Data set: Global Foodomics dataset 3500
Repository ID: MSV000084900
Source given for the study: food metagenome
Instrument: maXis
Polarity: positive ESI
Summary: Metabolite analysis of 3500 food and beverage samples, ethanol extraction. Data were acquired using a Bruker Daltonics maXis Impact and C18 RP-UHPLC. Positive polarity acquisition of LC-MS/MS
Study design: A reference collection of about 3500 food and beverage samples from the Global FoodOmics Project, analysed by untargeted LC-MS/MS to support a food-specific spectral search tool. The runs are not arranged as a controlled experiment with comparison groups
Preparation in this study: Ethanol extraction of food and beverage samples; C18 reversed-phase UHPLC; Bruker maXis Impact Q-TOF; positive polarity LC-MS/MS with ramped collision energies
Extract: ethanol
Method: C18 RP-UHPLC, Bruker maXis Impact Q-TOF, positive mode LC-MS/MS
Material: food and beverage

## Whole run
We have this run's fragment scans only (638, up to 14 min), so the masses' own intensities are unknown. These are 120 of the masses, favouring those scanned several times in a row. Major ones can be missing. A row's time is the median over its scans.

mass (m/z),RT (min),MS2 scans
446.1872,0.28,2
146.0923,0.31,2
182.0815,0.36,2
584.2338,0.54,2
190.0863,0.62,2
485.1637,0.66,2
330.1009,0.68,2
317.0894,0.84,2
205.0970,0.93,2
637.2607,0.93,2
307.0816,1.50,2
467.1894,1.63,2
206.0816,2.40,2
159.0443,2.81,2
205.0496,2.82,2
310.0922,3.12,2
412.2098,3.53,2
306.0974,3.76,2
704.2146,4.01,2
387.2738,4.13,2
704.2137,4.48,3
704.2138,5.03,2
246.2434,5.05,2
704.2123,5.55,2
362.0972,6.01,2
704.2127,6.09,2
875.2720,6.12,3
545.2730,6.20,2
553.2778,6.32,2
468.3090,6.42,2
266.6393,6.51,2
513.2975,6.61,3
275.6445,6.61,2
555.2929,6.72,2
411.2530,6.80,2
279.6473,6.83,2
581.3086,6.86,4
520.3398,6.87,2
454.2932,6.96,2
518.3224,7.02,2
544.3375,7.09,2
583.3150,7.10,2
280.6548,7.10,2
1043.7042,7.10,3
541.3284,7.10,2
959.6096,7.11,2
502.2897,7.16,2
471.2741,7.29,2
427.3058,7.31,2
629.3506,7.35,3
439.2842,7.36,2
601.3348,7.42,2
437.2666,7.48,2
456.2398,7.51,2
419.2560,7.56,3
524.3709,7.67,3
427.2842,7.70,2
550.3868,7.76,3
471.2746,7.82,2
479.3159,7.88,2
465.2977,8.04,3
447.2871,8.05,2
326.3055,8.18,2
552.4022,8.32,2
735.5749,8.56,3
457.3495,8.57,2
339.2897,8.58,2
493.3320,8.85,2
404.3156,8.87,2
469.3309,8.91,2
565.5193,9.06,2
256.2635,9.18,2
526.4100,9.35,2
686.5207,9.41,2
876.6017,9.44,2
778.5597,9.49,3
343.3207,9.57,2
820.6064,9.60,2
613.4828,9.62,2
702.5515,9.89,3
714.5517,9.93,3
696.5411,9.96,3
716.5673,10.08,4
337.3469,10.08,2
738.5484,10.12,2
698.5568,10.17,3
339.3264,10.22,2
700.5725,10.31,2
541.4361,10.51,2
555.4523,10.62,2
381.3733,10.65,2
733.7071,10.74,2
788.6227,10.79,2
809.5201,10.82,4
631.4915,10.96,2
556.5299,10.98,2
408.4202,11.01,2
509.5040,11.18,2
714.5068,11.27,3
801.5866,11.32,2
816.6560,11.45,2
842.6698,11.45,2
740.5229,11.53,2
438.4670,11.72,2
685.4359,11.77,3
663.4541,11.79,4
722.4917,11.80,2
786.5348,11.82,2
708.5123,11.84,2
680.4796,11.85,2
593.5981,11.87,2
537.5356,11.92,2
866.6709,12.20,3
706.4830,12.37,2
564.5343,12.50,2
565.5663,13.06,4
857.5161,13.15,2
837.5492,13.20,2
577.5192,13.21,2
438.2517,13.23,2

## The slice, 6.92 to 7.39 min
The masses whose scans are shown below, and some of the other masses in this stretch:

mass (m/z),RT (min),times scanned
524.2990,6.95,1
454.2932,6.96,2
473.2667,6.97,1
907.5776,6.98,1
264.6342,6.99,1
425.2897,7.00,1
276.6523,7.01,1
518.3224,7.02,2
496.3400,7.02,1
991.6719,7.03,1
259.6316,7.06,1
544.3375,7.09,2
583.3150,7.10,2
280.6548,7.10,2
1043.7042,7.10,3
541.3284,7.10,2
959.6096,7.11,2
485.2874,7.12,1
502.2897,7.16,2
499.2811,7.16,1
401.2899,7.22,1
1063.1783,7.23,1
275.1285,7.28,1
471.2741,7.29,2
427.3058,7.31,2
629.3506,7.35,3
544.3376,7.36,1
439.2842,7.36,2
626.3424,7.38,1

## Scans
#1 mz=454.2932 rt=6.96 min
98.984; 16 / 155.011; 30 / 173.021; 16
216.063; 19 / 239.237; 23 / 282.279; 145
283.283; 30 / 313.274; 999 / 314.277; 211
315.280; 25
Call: LPE 16:0, C21H44NO7P, [M+H]+; lysophosphatidylethanolamine by its class-specific fragments.
Peaks:
  282.279: C18H36NO+
  313.274: C19H37O3+

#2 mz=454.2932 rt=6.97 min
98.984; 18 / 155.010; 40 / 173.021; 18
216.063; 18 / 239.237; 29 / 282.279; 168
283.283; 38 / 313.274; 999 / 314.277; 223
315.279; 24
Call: Lipid: LPE 16:0 (C21H44NO7P, [M+H]+).
Peaks:
  155.010: C3H8O5P+
  282.279: C18H36NO+
  313.274: C19H37O3+

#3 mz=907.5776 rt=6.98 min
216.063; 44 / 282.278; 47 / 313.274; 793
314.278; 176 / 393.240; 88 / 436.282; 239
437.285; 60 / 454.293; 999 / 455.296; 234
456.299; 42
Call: Elutes with scan 1, and together they fit one molecule, C21H44NO7P, as [M+H]+ there and [2M+H]+ here. So this ion is probably C42H89N2O14P2+.
Peaks:
  216.063: C5H15NO6P+
  282.278: C18H36NO+
  313.274: C19H37O3+
  436.282: C21H43NO6P+
  454.293: C21H45NO7P+

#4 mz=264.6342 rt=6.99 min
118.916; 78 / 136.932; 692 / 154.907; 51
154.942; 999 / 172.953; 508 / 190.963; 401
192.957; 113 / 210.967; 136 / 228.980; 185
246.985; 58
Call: Likely inorganic or metal-containing ion. (p = 0.80)

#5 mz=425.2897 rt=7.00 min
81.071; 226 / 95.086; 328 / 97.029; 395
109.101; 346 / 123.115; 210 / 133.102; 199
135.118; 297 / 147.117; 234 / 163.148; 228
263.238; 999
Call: Ion formula C24H41O6+; adduct and structure open. (p = 0.99).
Peaks:
  81.071: C6H9+
  95.086: C7H11+
  97.029: C5H5O2+
  109.101: C8H13+
  133.102: C10H13+
  147.117: C11H15+
  163.148: C12H19+
  263.238: C18H31O+

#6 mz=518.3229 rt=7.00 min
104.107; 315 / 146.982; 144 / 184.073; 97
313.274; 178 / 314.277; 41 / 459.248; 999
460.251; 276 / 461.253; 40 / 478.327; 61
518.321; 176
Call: C24H50NO7P, [M+Na]+: LPC 16:0 or an isomer (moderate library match).
Peaks:
  104.107: C5H14NO+
  146.982: C2H5NaO4P+
  313.274: C19H37O3+
  459.248: C21H41NaO7P+ (C3H9N lost)

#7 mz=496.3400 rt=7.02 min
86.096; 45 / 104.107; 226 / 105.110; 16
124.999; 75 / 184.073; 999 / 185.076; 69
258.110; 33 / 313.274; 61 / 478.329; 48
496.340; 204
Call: Appears at about the same time as scan 6, and together they fit one molecule, C24H50NO7P, as [M+Na]+ there and [M+H]+ here. [M+H]+ of LPC 16:0, C24H50NO7P (rule-based lipid annotation).
Peaks:
  86.096: C5H12N+
  104.107: C5H14NO+
  124.999: C2H6O4P+
  184.073: C5H15NO4P+
  313.274: C19H37O3+
  478.329: C24H49NO6P+ (H2O lost)
  496.340: C24H51NO7P+ (precursor)

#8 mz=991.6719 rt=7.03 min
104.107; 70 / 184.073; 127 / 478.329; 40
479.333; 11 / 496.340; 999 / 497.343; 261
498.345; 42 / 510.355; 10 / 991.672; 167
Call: Elutes with scan 7, and together they fit one molecule, C24H50NO7P, as [M+H]+ there and [2M+H]+ here. The ion is then C48H101N2O14P2+.
Peaks:
  104.107: C5H14NO+
  184.073: C5H15NO4P+
  991.672: C48H101N2O14P2+ (precursor)

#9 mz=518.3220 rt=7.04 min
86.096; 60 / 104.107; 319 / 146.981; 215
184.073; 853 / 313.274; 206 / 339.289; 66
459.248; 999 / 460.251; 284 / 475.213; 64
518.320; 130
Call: Elutes with scan 7, and the two masses fit one molecule, C24H50NO7P, as [M+H]+ there and [M+Na]+ here. [M+Na]+ of LPC 16:0, C24H50NO7P. (p = 0.94).
Peaks:
  86.096: C5H12N+
  104.107: C5H14NO+
  146.981: C2H5NaO4P+
  313.274: C19H37O3+
  339.289: C21H39O3+
  459.248: C21H41NaO7P+ (C3H9N lost)
  518.320: C24H50NNaO7P+ (precursor)

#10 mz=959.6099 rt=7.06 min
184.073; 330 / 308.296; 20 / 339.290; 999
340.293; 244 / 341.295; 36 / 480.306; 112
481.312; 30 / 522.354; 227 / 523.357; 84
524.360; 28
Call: Best ion formula, uncertain: C46H93N2O14P2+. (p = 0.84). Likely class: Glycerophospholipids.
Peaks:
  184.073: C5H15NO4P+
  339.290: C21H39O3+

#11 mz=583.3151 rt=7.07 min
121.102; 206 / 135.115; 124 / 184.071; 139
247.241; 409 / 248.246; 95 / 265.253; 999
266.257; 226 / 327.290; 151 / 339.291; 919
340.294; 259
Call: Likely formula C27H50O11S ([M+H]+, ion C27H51O11S+). This ion alone may not settle the call. (p = 0.74).
Peaks:
  121.102: C9H13+
  247.241: C18H31+
  265.253: C18H33O+
  327.290: C20H39O3+
  339.291: C21H39O3+

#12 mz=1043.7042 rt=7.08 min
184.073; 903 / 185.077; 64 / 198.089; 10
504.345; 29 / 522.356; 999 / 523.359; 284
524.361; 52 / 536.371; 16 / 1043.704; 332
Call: Ion formula C52H105N2O14P2+; adduct and structure open. Much of the strong signal is not assigned to this ion.

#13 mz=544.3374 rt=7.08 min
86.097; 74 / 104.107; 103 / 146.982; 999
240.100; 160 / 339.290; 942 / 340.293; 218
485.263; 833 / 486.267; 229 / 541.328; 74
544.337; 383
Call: Likely formula C26H52NO7P ([M+Na]+, ion C26H52NNaO7P+). (p = 0.95). Likely class: Glycerophospholipids.
Peaks:
  86.097: C5H12N+
  104.107: C5H14NO+
  146.982: C2H5NaO4P+
  339.290: C21H39O3+
  485.263: C23H43NaO7P+ (C3H9N lost)

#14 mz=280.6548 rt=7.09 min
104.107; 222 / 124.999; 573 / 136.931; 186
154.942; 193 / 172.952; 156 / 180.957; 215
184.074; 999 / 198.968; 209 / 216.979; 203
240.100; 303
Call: Likely inorganic or metal-containing ion. A better scan would help confirm this. (p = 0.78)

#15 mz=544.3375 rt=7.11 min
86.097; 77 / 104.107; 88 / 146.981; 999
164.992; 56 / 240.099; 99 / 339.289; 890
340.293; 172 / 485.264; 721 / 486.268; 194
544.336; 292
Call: Likely formula C26H52NO7P ([M+Na]+, ion C26H52NNaO7P+). (p = 0.96). Likely class: Glycerophospholipids.
Peaks:
  86.097: C5H12N+
  104.107: C5H14NO+
  146.981: C2H5NaO4P+
  164.992: C2H7NaO5P+
  339.289: C21H39O3+
  485.264: C23H43NaO7P+ (C3H9N lost)

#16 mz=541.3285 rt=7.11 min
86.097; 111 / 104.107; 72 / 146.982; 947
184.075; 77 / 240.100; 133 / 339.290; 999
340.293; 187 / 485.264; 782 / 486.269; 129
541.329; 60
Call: Losses from the precursor: C4H8 to 485.264. Low-mass fragments fit 104.107 C5H14NO+, 86.097 C5H12N+.

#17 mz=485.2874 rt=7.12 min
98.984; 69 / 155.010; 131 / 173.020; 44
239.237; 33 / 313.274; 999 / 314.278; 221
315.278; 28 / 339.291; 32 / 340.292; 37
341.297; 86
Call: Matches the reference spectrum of LPG 16:0: C22H45O9P, ion [M+H]+. Belongs to lysophosphatidylglycerol.
Peaks:
  155.010: C3H8O5P+
  173.020: C3H10O6P+
  239.237: C16H31O+
  313.274: C19H37O3+

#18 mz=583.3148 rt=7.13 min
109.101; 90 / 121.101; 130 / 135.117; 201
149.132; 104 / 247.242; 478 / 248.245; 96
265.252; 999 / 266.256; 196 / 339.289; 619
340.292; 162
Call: Likely formula C27H50O11S ([M+H]+, ion C27H51O11S+). (p = 0.92). Likely class: Glycerolipids.
Peaks:
  109.101: C8H13+
  121.101: C9H13+
  135.117: C10H15+
  149.132: C11H17+
  247.242: C18H31+
  265.252: C18H33O+
  339.289: C21H39O3+

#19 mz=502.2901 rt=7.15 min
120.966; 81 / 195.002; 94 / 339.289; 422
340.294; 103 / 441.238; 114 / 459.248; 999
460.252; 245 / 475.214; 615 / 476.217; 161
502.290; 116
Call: Likely formula C23H46NO7P ([M+Na]+, ion C23H46NNaO7P+). (p = 0.96). Likely class: Glycerophospholipids.
Peaks:
  195.002: C3H9NaO6P+
  339.289: C21H39O3+
  441.238: C21H39NaO6P+ (C2H7NO lost)
  459.248: C21H41NaO7P+ (C2H5N lost)
  502.290: C23H46NNaO7P+ (precursor)

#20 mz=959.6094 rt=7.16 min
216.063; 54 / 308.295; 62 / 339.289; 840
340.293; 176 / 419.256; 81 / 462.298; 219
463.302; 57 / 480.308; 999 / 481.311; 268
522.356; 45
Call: Elutes with scan 19, and together they fit one molecule, C23H46NO7P, as [M+Na]+ there and [2M+H]+ here. That would make the ion C46H93N2O14P2+.
Peaks:
  216.063: C5H15NO6P+
  308.295: C20H38NO+
  339.289: C21H39O3+
  462.298: C23H45NO6P+
  480.308: C23H47NO7P+

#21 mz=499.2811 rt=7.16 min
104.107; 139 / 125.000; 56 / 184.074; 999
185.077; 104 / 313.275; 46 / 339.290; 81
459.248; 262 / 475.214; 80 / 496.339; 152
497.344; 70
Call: Tentative formulas, best first: C28H39N2O6+, score 0.25. Low-mass fragments fit 104.107 C5H14NO+.

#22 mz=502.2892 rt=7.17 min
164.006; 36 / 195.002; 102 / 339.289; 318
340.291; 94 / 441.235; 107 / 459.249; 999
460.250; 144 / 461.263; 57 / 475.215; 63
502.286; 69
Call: Lipid LPE 18:1 (C23H46NO7P, [M+Na]+), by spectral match. Double-bond position and branching are not determined. Compound class: lysophosphatidylethanolamine.
Peaks:
  195.002: C3H9NaO6P+
  339.289: C21H39O3+
  459.249: C21H41NaO7P+ (C2H5N lost)
  502.286: C23H46NNaO7P+ (precursor)

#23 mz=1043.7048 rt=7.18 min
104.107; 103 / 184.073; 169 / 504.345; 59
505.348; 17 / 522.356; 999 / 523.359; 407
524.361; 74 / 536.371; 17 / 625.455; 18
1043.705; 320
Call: Comes out with scan 13, and the two masses fit one molecule, C26H52NO7P, as [M+Na]+ there and [2M+H]+ here. So this ion is probably C52H105N2O14P2+.

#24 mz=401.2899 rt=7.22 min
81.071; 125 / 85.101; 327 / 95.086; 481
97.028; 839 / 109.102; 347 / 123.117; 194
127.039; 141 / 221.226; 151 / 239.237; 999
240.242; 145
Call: Ion formula C22H41O6+; adduct and structure open. (p = 0.94).
Peaks:
  81.071: C6H9+
  85.101: C6H13+
  95.086: C7H11+
  97.028: C5H5O2+
  109.102: C8H13+
  123.117: C9H15+
  127.039: C6H7O3+
  221.226: C16H29+
  239.237: C16H31O+

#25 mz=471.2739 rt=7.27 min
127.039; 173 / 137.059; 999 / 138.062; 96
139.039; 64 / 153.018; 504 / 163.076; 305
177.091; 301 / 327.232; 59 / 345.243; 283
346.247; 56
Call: Likely formula C28H38O6 ([M+H]+, ion C28H39O6+). (p = 0.90). Likely class: Organooxygen compounds.
Peaks:
  127.039: C6H7O3+
  137.059: C8H9O2+
  139.039: C7H7O3+
  153.018: C7H5O4+
  163.076: C10H11O2+
  177.091: C11H13O2+
  327.232: C22H31O2+
  345.243: C22H33O3+

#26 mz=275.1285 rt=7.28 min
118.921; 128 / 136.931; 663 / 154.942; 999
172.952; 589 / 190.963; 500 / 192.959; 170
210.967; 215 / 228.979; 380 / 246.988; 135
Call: Best ion formula, uncertain: C16H19O4+. A better scan would help confirm this. Much of the strong signal is not assigned to this ion.

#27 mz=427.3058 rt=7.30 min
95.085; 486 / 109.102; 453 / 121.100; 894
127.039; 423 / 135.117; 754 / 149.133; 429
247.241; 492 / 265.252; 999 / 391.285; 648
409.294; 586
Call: Best ion formula, uncertain: C24H43O6+. (p = 0.54).
Peaks:
  95.085: C7H11+
  109.102: C8H13+
  121.100: C9H13+
  127.039: C6H7O3+
  135.117: C10H15+
  149.133: C11H17+
  247.241: C18H31+
  265.252: C18H33O+
  391.285: C24H39O4+ (2 H2O lost)
  409.294: C24H41O5+ (H2O lost)

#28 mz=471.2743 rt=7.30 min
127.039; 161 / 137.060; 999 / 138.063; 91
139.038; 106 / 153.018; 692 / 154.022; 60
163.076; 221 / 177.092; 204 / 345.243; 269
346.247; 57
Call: Likely formula C28H38O6 ([M+H]+, ion C28H39O6+). (p = 0.90). Likely class: Organooxygen compounds.
Peaks:
  127.039: C6H7O3+
  137.060: C8H9O2+
  139.038: C7H7O3+
  153.018: C7H5O4+
  163.076: C10H11O2+
  177.092: C11H13O2+
  345.243: C22H33O3+

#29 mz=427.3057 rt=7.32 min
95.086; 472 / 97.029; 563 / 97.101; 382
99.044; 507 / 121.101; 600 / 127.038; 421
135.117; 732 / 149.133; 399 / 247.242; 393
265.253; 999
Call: Best ion formula, uncertain: C24H43O6+. (p = 0.89).
Peaks:
  95.086: C7H11+
  97.029: C5H5O2+
  97.101: C7H13+
  99.044: C5H7O2+
  121.101: C9H13+
  127.038: C6H7O3+
  135.117: C10H15+
  149.133: C11H17+
  247.242: C18H31+
  265.253: C18H33O+

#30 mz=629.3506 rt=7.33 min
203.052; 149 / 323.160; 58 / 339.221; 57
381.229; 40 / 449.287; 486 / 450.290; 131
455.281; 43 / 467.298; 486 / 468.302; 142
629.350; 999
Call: Likely formula C30H54O12 ([M+Na]+, ion C30H54NaO12+). (p = 0.87).
Structure candidates for C30H54O12 [M+Na]+, most likely first:
  CCCCCCCCC=CCCCCCCCC(=O)OCC1OC(CO)(OC2OC(CO)C(O)C(O)C2O)C(O)C1O (0.08)
  CCCCCCCCC=CCCCCCCCC(=O)OC1C(O)C(CO)OC1(CO)OC1OC(CO)C(O)C(O)C1O (0.07)
  CCCCCCCCC=CCCCCCCCC(=O)OCC1OC(OC2OC(CO)C(O)C(O)C2O)C(O)C(O)C1O (0.06)
  CCCCCCCCC=CCCCCCCCC(=O)OCC1(OC2OC(CO)C(O)C(O)C2O)OC(CO)C(O)C1O (0.03)
  none of these (0.76)
Peaks:
  203.052: C6H12NaO6+
  449.287: C24H42NaO6+
  467.298: C24H44NaO7+
  629.350: C30H54NaO12+ (precursor)

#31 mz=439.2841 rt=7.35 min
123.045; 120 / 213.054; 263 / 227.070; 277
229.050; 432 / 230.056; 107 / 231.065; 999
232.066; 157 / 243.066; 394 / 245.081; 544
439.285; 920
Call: Likely formula C28H38O4 ([M+H]+, ion C28H39O4+). (p = 0.89).
Structure candidates for C28H38O4 [M+H]+, most likely first:
  Oc1cc(O)c2c(c1)CCCCCCCCCC=CCCCCCc1cc(O)c-2c(O)c1 (in silico) (0.08)
  Oc1cc2cc(c1)Oc1c(O)cc(O)cc1CCCCCC=CCCCCCCCCC2 (in silico) (0.05)
  none of these (0.87)
Peaks:
  123.045: C7H7O2+
  213.054: C13H9O3+
  227.070: C14H11O3+
  229.050: C13H9O4+
  231.065: C13H11O4+
  245.081: C14H13O4+
  439.285: C28H39O4+ (precursor)

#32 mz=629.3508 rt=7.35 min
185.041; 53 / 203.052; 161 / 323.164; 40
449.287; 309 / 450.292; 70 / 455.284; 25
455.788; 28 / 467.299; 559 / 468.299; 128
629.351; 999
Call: Likely formula C30H54O12 ([M+Na]+, ion C30H54NaO12+). (p = 0.89).
Structure candidates for C30H54O12 [M+Na]+, most likely first:
  CCCCCCCCC=CCCCCCCCC(=O)OCC1OC(CO)(OC2OC(CO)C(O)C(O)C2O)C(O)C1O (0.08)
  CCCCCCCCC=CCCCCCCCC(=O)OC1C(O)C(CO)OC1(CO)OC1OC(CO)C(O)C(O)C1O (0.07)
  CCCCCCCCC=CCCCCCCCC(=O)OCC1OC(OC2OC(CO)C(O)C(O)C2O)C(O)C(O)C1O (0.06)
  CCCCCCCCC=CCCCCCCCC(=O)OCC1(OC2OC(CO)C(O)C(O)C2O)OC(CO)C(O)C1O (0.03)
  none of these (0.76)
Peaks:
  185.041: C6H10NaO5+
  203.052: C6H12NaO6+
  323.164: C21H23O3+
  449.287: C24H42NaO6+
  455.284: C21H43O10+
  629.351: C30H54NaO12+ (precursor)

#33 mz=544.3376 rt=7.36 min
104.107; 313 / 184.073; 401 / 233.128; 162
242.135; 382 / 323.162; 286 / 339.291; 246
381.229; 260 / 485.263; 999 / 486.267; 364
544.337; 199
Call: Likely formula C26H52NO7P ([M+Na]+, ion C26H52NNaO7P+). (p = 0.98). Likely class: Glycerophospholipids.
Peaks:
  104.107: C5H14NO+
  233.128: C9H23NaO3P+
  242.135: C10H21NNaO4+
  323.162: C14H28O6P+
  339.291: C21H39O3+
  485.263: C23H43NaO7P+ (C3H9N lost)
  544.337: C26H52NNaO7P+ (precursor)

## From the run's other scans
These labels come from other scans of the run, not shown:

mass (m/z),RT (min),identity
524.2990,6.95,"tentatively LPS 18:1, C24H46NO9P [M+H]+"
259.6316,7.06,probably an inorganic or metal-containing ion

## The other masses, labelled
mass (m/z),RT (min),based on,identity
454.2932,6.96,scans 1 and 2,"LPE 16:0, C21H44NO7P [M+H]+"
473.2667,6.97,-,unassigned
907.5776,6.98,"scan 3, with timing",probably [2M+H]+ of the molecule that gives 454.2932 (LPE 16:0)
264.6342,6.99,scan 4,probably an inorganic or metal-containing ion
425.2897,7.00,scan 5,C24H41O6+
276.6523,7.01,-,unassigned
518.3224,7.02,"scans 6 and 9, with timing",probably [M+Na]+ of the molecule that gives 496.3400 (LPC 16:0)
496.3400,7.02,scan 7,"LPC 16:0, C24H50NO7P [M+H]+"
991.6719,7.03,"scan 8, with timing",probably [2M+H]+ of the molecule that gives 496.3400 (LPC 16:0)
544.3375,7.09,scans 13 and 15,probably C26H52NO7P [M+Na]+
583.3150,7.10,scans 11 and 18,probably C27H50O11S [M+H]+
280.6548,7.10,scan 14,probably an inorganic or metal-containing ion
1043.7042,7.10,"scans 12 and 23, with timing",probably [2M+H]+ of the molecule that gives 544.3375 (C26H52NO7P)
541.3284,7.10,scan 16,unassigned
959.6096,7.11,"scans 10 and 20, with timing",probably [2M+H]+ of the molecule that gives 502.2897 (putatively LPE 18:1)
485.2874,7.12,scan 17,"putatively LPG 16:0, C22H45O9P [M+H]+"
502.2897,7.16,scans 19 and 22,"putatively LPE 18:1, C23H46NO7P [M+Na]+"
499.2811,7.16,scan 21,unassigned
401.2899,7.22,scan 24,C22H41O6+
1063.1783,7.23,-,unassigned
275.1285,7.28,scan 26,tentatively C16H19O4+ (the spectrum may be mixed)
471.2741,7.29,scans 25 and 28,probably C28H38O6 [M+H]+
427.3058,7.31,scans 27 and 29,tentatively C24H43O6+
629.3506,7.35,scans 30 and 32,probably C30H54O12 [M+Na]+
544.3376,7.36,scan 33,probably C26H52NO7P [M+Na]+
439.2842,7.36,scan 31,probably C28H38O4 [M+H]+
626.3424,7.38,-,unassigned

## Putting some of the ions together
- At 6.96 min, 2 masses probably come from one molecule, LPE 16:0 (C21H44NO7P): 454.2932 [M+H]+ and 907.5776 [2M+H]+.
- At 7.02 min, 3 masses probably come from one molecule, LPC 16:0 (C24H50NO7P): 496.3400 [M+H]+, 518.3224 [M+Na]+ and 991.6719 [2M+H]+.
- At 7.09 min, 2 masses probably come from one molecule, C26H52NO7P: 544.3375 [M+Na]+ and 1043.7042 [2M+H]+.
- At 7.16 min, 2 masses probably come from one molecule, putatively LPE 18:1 (C23H46NO7P): 502.2897 [M+Na]+ and 959.6096 [2M+H]+.